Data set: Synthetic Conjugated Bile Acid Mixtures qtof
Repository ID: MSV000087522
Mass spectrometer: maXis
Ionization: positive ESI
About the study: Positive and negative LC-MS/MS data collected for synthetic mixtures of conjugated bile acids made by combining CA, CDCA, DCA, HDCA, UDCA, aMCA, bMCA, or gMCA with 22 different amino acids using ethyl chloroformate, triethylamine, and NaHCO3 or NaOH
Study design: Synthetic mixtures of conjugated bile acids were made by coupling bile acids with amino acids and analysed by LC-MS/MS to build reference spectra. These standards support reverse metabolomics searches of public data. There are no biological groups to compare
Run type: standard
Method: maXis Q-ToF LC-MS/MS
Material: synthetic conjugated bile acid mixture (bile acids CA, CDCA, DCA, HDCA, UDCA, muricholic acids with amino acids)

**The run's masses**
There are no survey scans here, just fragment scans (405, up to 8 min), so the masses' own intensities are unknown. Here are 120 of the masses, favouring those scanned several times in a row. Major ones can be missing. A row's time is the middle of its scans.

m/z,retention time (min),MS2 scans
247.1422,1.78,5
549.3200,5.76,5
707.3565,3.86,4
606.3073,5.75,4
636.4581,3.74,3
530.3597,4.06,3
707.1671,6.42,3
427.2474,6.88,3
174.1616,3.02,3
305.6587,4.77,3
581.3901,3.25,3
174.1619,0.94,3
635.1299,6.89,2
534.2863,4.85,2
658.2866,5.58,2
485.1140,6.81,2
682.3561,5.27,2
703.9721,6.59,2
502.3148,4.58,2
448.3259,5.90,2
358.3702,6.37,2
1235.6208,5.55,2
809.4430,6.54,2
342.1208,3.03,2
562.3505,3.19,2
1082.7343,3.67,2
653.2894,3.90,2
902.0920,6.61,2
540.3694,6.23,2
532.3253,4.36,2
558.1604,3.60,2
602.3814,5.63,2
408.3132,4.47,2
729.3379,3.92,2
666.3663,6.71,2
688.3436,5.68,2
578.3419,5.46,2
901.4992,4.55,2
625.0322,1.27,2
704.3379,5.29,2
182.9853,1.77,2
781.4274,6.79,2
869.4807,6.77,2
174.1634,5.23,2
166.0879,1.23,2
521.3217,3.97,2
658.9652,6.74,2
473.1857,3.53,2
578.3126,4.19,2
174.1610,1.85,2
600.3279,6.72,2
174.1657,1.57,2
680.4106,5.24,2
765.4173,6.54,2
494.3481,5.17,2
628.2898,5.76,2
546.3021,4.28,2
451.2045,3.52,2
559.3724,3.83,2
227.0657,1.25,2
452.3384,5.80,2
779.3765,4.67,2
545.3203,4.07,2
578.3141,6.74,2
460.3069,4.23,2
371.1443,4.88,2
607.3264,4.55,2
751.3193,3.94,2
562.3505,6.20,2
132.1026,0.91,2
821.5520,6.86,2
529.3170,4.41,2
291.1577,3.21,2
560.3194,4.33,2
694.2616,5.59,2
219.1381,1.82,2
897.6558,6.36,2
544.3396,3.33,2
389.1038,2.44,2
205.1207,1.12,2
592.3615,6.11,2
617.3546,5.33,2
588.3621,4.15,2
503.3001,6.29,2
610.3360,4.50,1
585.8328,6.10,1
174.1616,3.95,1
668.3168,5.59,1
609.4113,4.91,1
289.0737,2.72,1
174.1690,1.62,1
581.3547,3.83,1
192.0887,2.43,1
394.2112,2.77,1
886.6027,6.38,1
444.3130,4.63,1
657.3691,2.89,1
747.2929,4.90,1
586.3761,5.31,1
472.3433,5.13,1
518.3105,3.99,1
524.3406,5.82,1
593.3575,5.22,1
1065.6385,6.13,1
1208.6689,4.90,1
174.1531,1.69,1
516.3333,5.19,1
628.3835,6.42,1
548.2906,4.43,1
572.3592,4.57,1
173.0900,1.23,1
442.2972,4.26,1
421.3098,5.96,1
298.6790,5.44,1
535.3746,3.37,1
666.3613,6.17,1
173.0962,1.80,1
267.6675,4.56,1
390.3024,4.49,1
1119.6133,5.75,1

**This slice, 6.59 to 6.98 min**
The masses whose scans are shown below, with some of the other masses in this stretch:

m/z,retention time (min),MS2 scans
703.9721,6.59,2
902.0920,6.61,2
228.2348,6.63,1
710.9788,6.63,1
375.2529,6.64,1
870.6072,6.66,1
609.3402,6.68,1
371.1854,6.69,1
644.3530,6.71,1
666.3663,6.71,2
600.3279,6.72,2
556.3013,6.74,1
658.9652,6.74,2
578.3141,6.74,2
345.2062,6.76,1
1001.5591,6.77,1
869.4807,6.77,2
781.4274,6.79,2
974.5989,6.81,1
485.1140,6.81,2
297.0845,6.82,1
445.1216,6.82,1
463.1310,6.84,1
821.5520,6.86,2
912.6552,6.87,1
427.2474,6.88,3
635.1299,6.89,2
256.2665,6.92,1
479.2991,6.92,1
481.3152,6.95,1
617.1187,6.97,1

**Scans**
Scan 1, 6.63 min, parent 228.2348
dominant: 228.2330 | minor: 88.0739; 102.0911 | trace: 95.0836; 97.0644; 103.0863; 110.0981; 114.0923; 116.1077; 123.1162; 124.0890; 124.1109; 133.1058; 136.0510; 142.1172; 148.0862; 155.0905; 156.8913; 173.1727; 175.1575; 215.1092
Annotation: No formula scored well. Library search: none.

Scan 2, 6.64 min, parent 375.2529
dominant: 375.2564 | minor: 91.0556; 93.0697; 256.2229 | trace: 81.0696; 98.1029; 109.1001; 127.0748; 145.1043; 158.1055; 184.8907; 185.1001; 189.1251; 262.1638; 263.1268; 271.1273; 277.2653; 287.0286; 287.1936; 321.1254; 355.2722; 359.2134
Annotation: Tentative composition C23H35O4+.

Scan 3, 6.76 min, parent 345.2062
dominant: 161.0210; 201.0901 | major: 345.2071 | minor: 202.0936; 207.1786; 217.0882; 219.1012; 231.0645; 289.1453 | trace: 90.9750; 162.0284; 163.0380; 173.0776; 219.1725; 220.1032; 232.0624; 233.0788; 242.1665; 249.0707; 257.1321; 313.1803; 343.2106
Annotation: Mass differences fit C4H8 to 289.1453. Peaks explained: 313.1803 C20H25O3+, 289.1453 C17H21O4+, 217.0882 C13H13O3+. Tentative composition C21H29O4+.

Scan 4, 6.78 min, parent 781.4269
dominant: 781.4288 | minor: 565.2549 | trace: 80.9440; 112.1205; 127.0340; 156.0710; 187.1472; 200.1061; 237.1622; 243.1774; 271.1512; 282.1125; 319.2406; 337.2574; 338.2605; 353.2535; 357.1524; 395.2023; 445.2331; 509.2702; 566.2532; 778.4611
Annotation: No formula scored well. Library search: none.

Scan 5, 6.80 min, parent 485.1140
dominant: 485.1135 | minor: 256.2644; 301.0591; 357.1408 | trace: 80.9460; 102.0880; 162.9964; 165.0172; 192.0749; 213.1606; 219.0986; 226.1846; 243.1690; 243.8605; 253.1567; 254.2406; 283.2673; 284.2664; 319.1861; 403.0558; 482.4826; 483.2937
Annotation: Tentative composition C23H21F3N2NaO3S+. Another ion of the same compound would help confirm this.

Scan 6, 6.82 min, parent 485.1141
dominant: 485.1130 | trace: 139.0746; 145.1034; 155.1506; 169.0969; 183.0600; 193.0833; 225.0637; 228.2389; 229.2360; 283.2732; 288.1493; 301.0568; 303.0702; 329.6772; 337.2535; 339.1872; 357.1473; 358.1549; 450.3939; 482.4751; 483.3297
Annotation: Tentative composition C23H21F3N2NaO3S+. Another ion of the same compound would help confirm this. Estimated probability 0.89.

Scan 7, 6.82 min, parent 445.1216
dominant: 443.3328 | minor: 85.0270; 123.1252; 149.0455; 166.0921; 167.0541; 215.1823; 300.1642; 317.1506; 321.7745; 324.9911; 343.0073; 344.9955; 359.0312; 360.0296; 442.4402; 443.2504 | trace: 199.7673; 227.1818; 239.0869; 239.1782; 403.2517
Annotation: Likely siloxane background ion. Estimated probability 0.60.

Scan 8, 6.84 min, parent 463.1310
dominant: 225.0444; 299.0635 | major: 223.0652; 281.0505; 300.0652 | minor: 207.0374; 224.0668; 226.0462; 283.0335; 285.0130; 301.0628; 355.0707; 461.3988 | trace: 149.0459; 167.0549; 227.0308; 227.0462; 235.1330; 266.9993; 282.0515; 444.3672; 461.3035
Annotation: No formula scored well. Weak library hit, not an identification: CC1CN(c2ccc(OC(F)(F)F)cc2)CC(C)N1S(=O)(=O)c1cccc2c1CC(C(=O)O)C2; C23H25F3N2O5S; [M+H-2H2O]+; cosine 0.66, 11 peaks.

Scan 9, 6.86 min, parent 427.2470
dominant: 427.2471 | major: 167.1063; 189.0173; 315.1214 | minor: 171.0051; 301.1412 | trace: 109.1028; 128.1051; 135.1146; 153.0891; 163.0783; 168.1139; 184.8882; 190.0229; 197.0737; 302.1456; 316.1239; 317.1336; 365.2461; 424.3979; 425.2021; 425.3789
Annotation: C24H36NaO5+; most likely C24H36O5 as [M+Na]+. No structure assigned. Estimated probability 0.93. Likely class: Benzene and substituted derivatives.
Ranked candidates for C24H36O5 [M+Na]+: CCCCC(CC)COC(=O)c1ccccc1C(=O)OCC(CC)CCC(C)=O (in silico) (0.08); 2-O-octanoyl 1-O-octyl benzene-1,2-dicarboxylate, CCCCCCCCOC(=O)c1ccccc1C(=O)OC(=O)CCCCCCC (0.05); not listed (0.87)

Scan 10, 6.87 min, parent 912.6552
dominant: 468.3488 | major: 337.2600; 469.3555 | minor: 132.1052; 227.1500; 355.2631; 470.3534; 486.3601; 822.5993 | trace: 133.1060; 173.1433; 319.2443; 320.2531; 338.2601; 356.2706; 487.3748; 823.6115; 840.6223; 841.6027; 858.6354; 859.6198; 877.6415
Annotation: Tentative composition C54H90NO10+. Estimated probability 0.54.

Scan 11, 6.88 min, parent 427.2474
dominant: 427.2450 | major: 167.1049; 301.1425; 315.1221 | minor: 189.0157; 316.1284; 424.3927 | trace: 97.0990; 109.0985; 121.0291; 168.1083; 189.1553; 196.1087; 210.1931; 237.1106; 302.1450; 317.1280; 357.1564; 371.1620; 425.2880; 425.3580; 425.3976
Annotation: Tentative composition C24H36NaO5+. A better scan would help confirm this. Estimated probability 0.77.

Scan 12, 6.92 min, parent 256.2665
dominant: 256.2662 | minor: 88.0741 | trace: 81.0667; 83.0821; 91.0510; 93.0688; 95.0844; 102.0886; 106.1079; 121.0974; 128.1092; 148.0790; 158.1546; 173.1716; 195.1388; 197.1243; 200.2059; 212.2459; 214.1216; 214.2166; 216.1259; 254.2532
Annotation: Mass differences fit C4H8 to 200.2059. By mass alone: 128.1092 C7H14NO+. No formula scored well. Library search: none.

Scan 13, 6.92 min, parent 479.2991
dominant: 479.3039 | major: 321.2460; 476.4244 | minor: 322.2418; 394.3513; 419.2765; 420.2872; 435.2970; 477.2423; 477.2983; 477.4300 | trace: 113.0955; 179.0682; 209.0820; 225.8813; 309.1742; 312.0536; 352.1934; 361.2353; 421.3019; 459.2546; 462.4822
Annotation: Ion formula C25H44NaO7+; adduct and structure open. A better scan would help confirm this.

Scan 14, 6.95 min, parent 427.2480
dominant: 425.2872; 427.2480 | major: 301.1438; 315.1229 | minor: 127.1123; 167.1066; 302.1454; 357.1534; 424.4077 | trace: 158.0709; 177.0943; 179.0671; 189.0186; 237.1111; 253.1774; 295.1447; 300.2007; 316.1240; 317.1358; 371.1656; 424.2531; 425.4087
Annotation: Tentative composition C26H35O5+. A better scan would help confirm this.

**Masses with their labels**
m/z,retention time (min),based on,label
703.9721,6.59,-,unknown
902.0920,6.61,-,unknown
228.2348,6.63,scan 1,unknown
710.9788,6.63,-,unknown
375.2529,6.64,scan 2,tentatively C23H35O4+
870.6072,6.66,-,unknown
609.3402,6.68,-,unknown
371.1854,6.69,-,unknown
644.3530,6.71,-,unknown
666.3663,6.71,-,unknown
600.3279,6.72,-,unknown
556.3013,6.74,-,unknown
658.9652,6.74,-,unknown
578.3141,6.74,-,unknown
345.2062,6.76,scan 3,tentatively C21H29O4+
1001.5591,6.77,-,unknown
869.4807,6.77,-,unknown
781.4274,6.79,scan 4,unknown
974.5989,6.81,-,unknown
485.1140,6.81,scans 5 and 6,tentatively C23H21F3N2NaO3S+
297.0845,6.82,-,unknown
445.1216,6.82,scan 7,probably a siloxane background ion
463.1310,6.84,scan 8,unknown
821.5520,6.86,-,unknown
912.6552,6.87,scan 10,tentatively C54H90NO10+
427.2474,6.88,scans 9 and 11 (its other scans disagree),probably C24H36O5 [M+Na]+
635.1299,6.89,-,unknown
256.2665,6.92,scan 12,unknown
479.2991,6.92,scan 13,probably C25H44NaO7+
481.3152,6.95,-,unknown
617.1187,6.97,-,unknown